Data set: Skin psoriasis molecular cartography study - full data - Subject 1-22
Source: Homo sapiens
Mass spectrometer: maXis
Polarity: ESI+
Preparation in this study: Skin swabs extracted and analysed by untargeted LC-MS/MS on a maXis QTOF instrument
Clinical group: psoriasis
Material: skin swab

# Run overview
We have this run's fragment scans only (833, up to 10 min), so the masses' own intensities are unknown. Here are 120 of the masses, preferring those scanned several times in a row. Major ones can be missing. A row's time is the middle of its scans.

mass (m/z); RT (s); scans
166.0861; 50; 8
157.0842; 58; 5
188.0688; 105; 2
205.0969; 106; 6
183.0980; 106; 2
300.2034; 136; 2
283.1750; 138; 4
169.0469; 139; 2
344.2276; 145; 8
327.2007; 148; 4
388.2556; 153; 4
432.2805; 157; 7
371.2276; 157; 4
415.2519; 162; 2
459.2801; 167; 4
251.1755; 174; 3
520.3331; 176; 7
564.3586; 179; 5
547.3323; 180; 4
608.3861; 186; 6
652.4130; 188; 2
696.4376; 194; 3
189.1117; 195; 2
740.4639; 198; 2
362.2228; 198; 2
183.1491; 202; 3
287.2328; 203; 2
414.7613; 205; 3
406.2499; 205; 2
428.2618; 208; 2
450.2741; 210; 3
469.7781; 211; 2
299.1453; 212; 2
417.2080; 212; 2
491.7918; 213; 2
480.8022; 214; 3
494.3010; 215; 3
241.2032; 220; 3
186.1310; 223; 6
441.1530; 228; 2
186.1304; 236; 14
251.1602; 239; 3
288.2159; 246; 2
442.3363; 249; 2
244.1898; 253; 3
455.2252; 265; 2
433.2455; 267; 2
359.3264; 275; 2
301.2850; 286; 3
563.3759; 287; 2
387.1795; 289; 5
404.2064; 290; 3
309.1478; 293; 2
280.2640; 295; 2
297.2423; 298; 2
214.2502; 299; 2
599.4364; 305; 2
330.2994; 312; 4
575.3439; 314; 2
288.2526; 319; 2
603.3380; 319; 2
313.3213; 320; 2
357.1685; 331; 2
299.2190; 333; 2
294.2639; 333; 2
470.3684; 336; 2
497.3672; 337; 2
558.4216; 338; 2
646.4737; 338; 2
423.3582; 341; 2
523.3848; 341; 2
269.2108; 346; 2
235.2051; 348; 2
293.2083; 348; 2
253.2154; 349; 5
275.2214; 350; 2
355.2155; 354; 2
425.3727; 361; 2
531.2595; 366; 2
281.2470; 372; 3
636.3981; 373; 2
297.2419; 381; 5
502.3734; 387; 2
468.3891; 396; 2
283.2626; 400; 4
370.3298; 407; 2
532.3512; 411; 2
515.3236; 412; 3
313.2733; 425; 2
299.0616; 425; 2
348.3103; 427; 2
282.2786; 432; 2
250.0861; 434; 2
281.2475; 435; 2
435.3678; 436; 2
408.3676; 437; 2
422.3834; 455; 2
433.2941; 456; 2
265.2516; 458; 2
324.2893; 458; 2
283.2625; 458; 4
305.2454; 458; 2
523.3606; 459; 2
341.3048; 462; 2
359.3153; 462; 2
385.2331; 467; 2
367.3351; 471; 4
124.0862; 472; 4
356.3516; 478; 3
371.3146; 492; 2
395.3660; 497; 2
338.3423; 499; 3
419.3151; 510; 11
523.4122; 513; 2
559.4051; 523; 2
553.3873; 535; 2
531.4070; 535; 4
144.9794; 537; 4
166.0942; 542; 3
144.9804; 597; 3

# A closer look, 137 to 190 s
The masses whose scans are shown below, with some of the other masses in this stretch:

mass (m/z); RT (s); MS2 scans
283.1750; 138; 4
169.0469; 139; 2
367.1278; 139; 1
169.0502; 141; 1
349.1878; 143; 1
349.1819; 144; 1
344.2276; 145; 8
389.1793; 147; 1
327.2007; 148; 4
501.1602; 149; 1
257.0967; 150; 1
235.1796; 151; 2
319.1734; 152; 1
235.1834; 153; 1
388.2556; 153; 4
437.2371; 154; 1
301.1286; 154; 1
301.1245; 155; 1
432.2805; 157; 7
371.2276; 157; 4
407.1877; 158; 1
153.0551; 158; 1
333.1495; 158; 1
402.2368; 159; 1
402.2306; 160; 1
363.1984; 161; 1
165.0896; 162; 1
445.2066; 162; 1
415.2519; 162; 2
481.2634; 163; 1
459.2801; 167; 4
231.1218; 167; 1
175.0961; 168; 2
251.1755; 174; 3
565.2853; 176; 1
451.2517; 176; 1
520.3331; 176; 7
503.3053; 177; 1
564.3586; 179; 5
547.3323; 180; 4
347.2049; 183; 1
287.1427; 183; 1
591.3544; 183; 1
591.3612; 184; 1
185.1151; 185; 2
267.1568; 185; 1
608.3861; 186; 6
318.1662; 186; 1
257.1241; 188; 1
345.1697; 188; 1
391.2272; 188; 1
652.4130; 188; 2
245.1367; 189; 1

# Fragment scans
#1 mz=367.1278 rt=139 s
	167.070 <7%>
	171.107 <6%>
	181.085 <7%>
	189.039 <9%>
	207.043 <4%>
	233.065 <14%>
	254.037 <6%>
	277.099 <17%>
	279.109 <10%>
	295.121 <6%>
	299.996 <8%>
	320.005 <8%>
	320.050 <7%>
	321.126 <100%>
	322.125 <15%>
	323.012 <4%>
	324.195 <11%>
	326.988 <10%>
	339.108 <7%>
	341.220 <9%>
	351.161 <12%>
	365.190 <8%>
Formula candidates: C20H19N2O5+, score 0.55. If right, neutral C20H18N2O5, [M+H]+. Under C20H19N2O5+: fragment formulas: 321.126 C19H17N2O3+, 277.099 C17H13N2O2+, 181.085 C10H13O3+, 167.070 C9H11O3+.

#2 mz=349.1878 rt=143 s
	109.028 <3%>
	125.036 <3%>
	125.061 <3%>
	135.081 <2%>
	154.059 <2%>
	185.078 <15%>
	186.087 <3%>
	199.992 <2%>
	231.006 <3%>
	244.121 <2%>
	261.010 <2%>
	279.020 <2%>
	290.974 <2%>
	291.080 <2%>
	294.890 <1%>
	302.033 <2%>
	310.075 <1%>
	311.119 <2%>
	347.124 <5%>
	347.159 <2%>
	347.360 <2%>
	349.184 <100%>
By mass alone: 135.081 C9H11O+, 125.061 C7H9O2+.

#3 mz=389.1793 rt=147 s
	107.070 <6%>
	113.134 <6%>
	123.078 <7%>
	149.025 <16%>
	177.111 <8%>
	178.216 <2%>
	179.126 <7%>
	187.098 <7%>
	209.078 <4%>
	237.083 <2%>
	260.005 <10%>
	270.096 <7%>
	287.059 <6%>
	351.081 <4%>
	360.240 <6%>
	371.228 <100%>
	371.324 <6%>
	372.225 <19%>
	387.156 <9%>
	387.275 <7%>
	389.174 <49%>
By mass alone: 113.134 C8H17+, 107.070 C4H11O3+.

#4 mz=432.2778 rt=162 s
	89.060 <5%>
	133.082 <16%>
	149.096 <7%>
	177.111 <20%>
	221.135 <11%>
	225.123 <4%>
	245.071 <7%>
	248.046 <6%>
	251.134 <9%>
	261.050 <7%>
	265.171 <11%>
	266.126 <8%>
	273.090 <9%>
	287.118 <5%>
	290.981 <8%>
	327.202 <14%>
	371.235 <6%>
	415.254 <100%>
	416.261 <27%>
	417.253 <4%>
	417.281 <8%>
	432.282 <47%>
[M+NH4]+ of C18H38O10; a weak lead is Nonaethylene glycol, OCCOCCOCCOCCOCCOCCOCCOCCOCCO or something close to it. The call may need more than this one scan.
Annotated peaks:
89.060: C4H9O2+
149.096: C10H13O+
177.111: C8H17O4+
327.202: C14H31O8+ loss of C4H11NO2
415.254: C18H39O10+ loss of NH3
432.282: C18H42NO10+ (precursor)
Ranked candidates for C18H38O10 [M+NH4]+:
Nonaethylene glycol, OCCOCCOCCOCCOCCOCCOCCOCCOCCO (0.48)
none of these (0.52)

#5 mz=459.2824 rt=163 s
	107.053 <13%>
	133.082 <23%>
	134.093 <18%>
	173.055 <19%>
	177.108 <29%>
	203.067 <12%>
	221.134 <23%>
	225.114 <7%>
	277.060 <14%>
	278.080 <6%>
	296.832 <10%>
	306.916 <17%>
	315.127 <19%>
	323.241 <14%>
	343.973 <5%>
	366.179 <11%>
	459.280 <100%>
Composition C20H43O11+; not identified further. This scan alone may not settle the call.

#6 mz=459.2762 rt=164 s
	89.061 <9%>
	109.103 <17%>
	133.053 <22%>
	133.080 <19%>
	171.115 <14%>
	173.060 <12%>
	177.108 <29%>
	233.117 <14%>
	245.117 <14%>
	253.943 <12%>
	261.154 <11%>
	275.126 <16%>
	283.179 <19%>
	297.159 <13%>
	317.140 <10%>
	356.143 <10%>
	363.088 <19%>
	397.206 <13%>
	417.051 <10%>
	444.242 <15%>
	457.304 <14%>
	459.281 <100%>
Best ion formula, uncertain: C20H43O11+. This scan alone may not settle the call.

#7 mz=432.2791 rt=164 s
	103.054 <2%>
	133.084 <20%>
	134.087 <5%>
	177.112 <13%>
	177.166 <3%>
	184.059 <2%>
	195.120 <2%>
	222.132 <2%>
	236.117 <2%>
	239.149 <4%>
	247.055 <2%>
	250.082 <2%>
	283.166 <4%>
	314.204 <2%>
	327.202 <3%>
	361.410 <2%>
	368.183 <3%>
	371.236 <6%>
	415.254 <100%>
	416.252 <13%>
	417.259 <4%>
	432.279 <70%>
Best ion formula, uncertain: C18H42NO10+. This ion alone may not settle the call.
Annotated peaks:
177.112: C8H17O4+
415.254: C18H39O10+ loss of NH3
432.279: C18H42NO10+ (precursor)

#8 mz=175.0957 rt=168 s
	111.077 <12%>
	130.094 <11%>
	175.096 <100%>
Best ion formula, uncertain: C8H15O4+. This scan alone may not settle the call.

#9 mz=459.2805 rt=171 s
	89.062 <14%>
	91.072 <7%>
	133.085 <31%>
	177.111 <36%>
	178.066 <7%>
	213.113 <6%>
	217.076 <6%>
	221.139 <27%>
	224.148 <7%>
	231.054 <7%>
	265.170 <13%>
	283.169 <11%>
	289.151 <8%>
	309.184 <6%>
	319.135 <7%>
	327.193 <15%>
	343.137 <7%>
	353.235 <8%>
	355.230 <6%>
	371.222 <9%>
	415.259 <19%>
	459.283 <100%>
Likely decaethylene glycol, OCCOCCOCCOCCOCCOCCOCCOCCOCCOCCO (C20H42O11, [M+H]+).

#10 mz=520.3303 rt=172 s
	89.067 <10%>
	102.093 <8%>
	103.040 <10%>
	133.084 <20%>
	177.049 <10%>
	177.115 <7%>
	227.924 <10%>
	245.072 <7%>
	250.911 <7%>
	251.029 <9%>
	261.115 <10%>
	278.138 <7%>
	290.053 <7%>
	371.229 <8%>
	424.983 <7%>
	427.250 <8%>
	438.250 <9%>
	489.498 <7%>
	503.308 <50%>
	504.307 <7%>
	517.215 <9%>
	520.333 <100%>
Composition C22H50NO12+; not identified further. This scan alone may not settle the call.

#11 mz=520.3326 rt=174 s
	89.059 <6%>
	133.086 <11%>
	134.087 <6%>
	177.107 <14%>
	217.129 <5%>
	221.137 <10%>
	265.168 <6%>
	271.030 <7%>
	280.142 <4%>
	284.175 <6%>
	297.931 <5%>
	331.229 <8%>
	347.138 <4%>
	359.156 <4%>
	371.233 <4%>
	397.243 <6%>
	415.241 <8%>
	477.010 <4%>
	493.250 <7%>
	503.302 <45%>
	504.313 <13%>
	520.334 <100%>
Likely undecaethylene glycol, OCCOCCOCCOCCOCCOCCOCCOCCOCCOCCOCCO (C22H46O12, [M+NH4]+). This scan alone may not settle the call.
Annotated peaks:
89.059: C4H9O2+
133.086: C6H13O3+
221.137: C10H21O5+
265.168: C15H23NO3+•
284.175: C19H24O2+•
503.302: C22H47O12+ loss of NH3
520.334: C22H50NO12+ (precursor)
Ranked candidates for C22H46O12 [M+NH4]+:
undecaethylene glycol, OCCOCCOCCOCCOCCOCCOCCOCCOCCOCCOCCO (0.71)
none of these (0.29)

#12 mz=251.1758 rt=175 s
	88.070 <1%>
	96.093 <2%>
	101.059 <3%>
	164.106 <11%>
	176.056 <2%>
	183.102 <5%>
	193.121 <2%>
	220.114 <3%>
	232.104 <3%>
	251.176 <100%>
Best ion formula, uncertain: C14H23N2O2+.
Annotated peaks:
101.059: C5H9O2+ loss of C9H14N2
164.106: C10H14NO+ loss of C4H9NO
193.121: C12H17O2+ loss of C2H6N2
251.176: C14H23N2O2+ (precursor)
Ranked candidates for C14H22N2O2 [M+H]+:
2-(4-ethoxyanilino)-N-propylpropanamide, CCCNC(=O)C(C)Nc1ccc(OCC)cc1 (0.12)
none of these (0.88)

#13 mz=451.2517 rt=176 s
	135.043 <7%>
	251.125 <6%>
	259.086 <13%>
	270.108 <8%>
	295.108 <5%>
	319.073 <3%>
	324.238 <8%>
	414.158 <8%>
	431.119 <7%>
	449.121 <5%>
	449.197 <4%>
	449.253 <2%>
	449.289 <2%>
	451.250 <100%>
Best ion formula, uncertain: C19H40NaO10+. This ion alone may not settle the call.

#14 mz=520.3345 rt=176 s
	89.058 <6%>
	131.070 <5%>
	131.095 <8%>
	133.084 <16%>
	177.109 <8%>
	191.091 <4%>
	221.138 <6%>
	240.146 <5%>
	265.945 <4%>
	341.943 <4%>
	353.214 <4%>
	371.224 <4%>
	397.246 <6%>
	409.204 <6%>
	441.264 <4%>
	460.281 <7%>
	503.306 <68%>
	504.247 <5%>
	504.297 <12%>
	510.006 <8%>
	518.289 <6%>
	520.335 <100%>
[M+NH4]+ of C22H46O12; probably undecaethylene glycol, OCCOCCOCCOCCOCCOCCOCCOCCOCCOCCOCCO or a near isomer.
Annotated peaks:
131.070: C6H11O3+
191.091: C8H15O5+
221.138: C10H21O5+
240.146: C9H22NO6+
503.306: C22H47O12+ loss of NH3
520.335: C22H50NO12+ (precursor)
Ranked candidates for C22H46O12 [M+NH4]+:
undecaethylene glycol, OCCOCCOCCOCCOCCOCCOCCOCCOCCOCCOCCO (0.47)
none of these (0.53)

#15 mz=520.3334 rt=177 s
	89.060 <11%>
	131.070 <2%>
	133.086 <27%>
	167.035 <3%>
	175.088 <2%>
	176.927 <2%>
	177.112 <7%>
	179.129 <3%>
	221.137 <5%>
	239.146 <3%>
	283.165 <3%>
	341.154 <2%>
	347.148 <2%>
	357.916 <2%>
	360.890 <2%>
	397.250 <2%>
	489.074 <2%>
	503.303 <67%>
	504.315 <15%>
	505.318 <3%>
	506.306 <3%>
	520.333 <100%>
Likely undecaethylene glycol, OCCOCCOCCOCCOCCOCCOCCOCCOCCOCCOCCO (C22H46O12, [M+NH4]+).
Annotated peaks:
89.060: C4H9O2+
133.086: C6H13O3+
177.112: C8H17O4+
179.129: C8H19O4+
221.137: C10H21O5+
503.303: C22H47O12+ loss of NH3
520.333: C22H50NO12+ (precursor)
Ranked candidates for C22H46O12 [M+NH4]+:
undecaethylene glycol, OCCOCCOCCOCCOCCOCCOCCOCCOCCOCCOCCO (0.82)
none of these (0.18)

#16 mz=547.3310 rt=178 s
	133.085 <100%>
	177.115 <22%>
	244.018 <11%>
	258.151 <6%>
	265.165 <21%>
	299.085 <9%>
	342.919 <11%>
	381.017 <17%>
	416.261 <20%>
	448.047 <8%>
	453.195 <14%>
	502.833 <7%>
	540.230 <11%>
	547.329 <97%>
Likely dodecaethylene glycol, OCCOCCOCCOCCOCCOCCOCCOCCOCCOCCOCCOCCO (C24H50O13, [M+H]+). Likely class: Organooxygen compounds.
Annotated peaks:
133.085: C6H13O3+
265.165: C12H25O6+
547.329: C24H51O13+ (precursor)
Ranked candidates for C24H50O13 [M+H]+:
dodecaethylene glycol, OCCOCCOCCOCCOCCOCCOCCOCCOCCOCCOCCOCCO (0.77)
none of these (0.23)

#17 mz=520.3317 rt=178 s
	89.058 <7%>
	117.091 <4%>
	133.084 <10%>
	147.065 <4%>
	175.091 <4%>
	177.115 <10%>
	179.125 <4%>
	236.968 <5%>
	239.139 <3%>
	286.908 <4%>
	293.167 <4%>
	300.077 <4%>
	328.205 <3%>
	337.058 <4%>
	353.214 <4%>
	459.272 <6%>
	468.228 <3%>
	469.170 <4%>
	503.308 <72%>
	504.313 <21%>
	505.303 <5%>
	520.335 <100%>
Tentatively undecaethylene glycol, OCCOCCOCCOCCOCCOCCOCCOCCOCCOCCOCCO (C22H46O12, [M+NH4]+). Likely class: Organooxygen compounds. This scan alone may not settle the call.
Annotated peaks:
117.091: C6H13O2+
147.065: C6H11O4+
177.115: C11H15NO+•
503.308: C22H47O12+ loss of NH3
520.335: C22H50NO12+ (precursor)
Ranked candidates for C22H46O12 [M+NH4]+:
undecaethylene glycol, OCCOCCOCCOCCOCCOCCOCCOCCOCCOCCOCCO (0.69)
none of these (0.31)

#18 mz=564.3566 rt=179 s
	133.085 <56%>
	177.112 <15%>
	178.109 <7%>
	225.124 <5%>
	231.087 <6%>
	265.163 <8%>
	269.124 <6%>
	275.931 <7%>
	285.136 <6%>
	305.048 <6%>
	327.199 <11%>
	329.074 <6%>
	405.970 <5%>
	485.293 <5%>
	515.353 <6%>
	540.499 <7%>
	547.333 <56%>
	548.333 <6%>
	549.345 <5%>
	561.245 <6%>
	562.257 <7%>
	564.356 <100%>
Comes out with scan 16, and the two masses fit one molecule, C24H50O13, as [M+H]+ there and [M+NH4]+ here. Likely dodecaethylene glycol, OCCOCCOCCOCCOCCOCCOCCOCCOCCOCCOCCOCCO (C24H50O13, [M+NH4]+).
Annotated peaks:
133.085: C6H13O3+
177.112: C8H17O4+
231.087: C10H15O6+
265.163: C12H25O6+
269.124: C10H21O8+
285.136: C17H19NO3+•
327.199: C14H31O8+
485.293: C22H45O11+
547.333: C24H51O13+ loss of NH3
564.356: C24H54NO13+ (precursor)
Ranked candidates for C24H50O13 [M+NH4]+:
dodecaethylene glycol, OCCOCCOCCOCCOCCOCCOCCOCCOCCOCCOCCOCCO (0.79)
none of these (0.21)

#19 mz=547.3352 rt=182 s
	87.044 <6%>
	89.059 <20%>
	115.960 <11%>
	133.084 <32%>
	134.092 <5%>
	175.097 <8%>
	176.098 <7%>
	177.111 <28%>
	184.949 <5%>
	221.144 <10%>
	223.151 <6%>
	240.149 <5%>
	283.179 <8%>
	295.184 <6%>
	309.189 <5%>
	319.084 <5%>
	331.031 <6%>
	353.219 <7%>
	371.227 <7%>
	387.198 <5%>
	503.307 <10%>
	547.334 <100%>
Best ion formula, uncertain: C24H51O13+.

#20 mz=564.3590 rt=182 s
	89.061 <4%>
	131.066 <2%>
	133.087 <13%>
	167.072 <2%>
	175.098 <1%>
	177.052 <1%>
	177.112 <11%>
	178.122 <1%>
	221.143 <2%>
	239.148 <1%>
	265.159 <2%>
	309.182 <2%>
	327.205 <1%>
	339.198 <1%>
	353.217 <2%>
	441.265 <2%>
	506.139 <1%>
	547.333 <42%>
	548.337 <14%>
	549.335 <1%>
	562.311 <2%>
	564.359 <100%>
Appears at about the same time as scan 16, and together they fit one molecule, C24H50O13, as [M+H]+ there and [M+NH4]+ here. Likely dodecaethylene glycol, OCCOCCOCCOCCOCCOCCOCCOCCOCCOCCOCCOCCO (C24H50O13, [M+NH4]+). Likely class: Organooxygen compounds. This scan alone may not settle the call.
Annotated peaks:
133.087: C6H13O3+
177.112: C8H17O4+
265.159: C19H21O+
547.333: C24H51O13+ loss of NH3
564.359: C24H54NO13+ (precursor)
Ranked candidates for C24H50O13 [M+NH4]+:
dodecaethylene glycol, OCCOCCOCCOCCOCCOCCOCCOCCOCCOCCOCCOCCO (0.80)
none of these (0.20)

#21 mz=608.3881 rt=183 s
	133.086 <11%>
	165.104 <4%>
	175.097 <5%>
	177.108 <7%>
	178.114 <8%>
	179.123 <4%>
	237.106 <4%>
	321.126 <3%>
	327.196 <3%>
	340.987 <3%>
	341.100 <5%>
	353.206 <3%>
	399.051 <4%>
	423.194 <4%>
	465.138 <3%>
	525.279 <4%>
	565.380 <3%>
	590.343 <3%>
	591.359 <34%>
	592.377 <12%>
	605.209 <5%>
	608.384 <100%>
Composition C26H58NO14+; not identified further. This scan alone may not settle the call.

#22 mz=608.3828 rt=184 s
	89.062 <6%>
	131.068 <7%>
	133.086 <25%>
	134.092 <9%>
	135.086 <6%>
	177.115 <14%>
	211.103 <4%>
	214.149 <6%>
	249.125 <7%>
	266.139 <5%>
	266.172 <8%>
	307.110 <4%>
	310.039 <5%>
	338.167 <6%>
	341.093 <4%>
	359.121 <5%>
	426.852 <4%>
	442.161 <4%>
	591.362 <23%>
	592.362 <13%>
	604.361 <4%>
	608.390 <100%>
Best ion formula, uncertain: C26H58NO14+.

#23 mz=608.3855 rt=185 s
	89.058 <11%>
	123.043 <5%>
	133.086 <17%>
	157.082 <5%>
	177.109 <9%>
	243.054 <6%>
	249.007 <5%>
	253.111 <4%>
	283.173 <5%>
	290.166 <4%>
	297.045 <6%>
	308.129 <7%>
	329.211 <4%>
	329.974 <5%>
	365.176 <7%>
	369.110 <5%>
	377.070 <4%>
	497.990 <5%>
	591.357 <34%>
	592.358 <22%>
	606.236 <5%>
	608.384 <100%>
Best ion formula, uncertain: C26H58NO14+.
Annotated peaks:
123.043: C7H7O2+
133.086: C6H13O3+
253.111: C16H15NO2+•
283.173: C12H27O7+
290.166: C21H22O+•
297.045: C9H13O11+
329.211: C21H29O3+
591.357: C26H55O14+ loss of NH3
592.358: C25H54NO14+ loss of CH4
608.384: C26H58NO14+ (precursor)

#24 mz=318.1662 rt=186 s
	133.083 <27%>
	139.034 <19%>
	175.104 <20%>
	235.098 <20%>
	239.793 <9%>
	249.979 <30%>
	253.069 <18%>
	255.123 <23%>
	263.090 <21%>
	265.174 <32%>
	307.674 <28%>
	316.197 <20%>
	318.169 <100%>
Best ion formula, uncertain: C16H25NNaO4+. This ion alone may not settle the call.

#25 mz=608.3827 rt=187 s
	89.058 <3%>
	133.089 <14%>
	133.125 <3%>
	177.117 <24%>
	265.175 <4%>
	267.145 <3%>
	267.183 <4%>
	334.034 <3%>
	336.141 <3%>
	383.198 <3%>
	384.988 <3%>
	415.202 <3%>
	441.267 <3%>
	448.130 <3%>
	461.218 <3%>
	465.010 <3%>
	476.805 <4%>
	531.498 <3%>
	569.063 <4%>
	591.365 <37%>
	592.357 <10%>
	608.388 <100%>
Best ion formula, uncertain: C26H58NO14+.

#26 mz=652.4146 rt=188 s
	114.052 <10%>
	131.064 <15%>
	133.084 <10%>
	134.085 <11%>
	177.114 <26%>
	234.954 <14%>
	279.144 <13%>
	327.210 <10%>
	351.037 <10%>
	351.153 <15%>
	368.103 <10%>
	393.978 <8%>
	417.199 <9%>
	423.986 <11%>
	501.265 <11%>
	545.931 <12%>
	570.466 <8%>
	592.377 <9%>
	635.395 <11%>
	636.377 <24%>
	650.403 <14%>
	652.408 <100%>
Best ion formula, uncertain: C28H62NO15+. This scan alone may not settle the call.

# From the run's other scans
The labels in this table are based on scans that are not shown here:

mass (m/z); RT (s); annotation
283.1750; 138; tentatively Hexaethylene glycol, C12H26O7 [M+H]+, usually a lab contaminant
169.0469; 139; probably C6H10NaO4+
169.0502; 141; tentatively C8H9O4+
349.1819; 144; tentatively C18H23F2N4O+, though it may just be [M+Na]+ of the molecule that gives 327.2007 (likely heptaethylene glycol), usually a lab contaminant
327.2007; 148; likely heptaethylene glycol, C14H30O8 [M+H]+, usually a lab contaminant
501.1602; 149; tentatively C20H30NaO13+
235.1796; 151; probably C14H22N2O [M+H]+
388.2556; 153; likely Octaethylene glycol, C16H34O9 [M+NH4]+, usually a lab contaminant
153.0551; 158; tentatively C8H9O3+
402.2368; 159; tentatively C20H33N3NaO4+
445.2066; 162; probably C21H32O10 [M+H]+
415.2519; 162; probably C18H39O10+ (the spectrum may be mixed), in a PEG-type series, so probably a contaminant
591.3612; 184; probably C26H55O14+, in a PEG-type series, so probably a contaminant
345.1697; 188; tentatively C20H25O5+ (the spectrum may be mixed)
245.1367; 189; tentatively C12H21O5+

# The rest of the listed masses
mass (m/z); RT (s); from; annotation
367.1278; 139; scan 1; unlabelled
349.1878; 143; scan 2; unlabelled
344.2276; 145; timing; probably [M+NH4]+ of the molecule that gives 327.2007 (likely heptaethylene glycol), usually a lab contaminant
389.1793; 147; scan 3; unlabelled
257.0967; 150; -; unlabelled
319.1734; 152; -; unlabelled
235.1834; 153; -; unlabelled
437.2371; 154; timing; probably [M+Na]+ of the molecule that gives 432.2805 (tentatively Nonaethylene glycol or an isomer), usually a lab contaminant
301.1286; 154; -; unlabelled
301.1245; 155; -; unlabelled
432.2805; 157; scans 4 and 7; tentatively Nonaethylene glycol or an isomer, C18H38O10 [M+NH4]+, usually a lab contaminant
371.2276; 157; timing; probably [M+H]+ of the molecule that gives 388.2556 (likely Octaethylene glycol), usually a lab contaminant
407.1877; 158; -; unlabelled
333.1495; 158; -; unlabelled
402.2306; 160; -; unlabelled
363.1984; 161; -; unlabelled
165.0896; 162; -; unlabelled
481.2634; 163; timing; probably [M+Na]+ of the molecule that gives 459.2801 (likely decaethylene glycol), usually a lab contaminant
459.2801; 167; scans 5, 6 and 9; likely decaethylene glycol, C20H42O11 [M+H]+, usually a lab contaminant
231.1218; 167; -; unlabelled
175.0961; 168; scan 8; tentatively C8H15O4+
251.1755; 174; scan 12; tentatively C14H23N2O2+
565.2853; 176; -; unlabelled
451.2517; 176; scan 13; tentatively C19H40NaO10+
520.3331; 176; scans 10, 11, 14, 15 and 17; likely undecaethylene glycol, C22H46O12 [M+NH4]+, usually a lab contaminant
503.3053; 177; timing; probably [M+H]+ of the molecule that gives 520.3331 (likely undecaethylene glycol), usually a lab contaminant
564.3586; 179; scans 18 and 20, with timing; probably [M+NH4]+ of the molecule that gives 547.3323 (likely dodecaethylene glycol), usually a lab contaminant
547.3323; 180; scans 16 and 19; likely dodecaethylene glycol, C24H50O13 [M+H]+, usually a lab contaminant
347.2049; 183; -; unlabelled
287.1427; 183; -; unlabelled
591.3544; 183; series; likely a PEG-type polymer or detergent, in a series with steps of C2H4O
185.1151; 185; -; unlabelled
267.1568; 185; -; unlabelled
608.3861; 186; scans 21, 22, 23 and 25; probably C26H58NO14+, in a PEG-type series, so probably a contaminant
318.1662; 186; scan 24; tentatively C16H25NNaO4+
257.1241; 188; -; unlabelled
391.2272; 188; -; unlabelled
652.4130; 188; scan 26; tentatively C28H62NO15+, in a PEG-type series, so probably a contaminant

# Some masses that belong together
- At 148 s, 2 masses probably come from one molecule, likely heptaethylene glycol (C14H30O8), usually a lab contaminant: 327.2007 [M+H]+ and 344.2276 [M+NH4]+.
- At 153 s, 2 masses probably come from one molecule, likely Octaethylene glycol (C16H34O9), usually a lab contaminant: 388.2556 [M+NH4]+ and 371.2276 [M+H]+.
- At 157 s, 2 masses probably come from one molecule, tentatively Nonaethylene glycol or an isomer (C18H38O10), usually a lab contaminant: 432.2805 [M+NH4]+ and 437.2371 [M+Na]+.
- At 167 s, 2 masses probably come from one molecule, likely decaethylene glycol (C20H42O11), usually a lab contaminant: 459.2801 [M+H]+ and 481.2634 [M+Na]+.
- At 176 s, 2 masses probably come from one molecule, likely undecaethylene glycol (C22H46O12), usually a lab contaminant: 520.3331 [M+NH4]+ and 503.3053 [M+H]+.
- At 180 s, 2 masses probably come from one molecule, likely dodecaethylene glycol (C24H50O13), usually a lab contaminant: 547.3323 [M+H]+ and 564.3586 [M+NH4]+.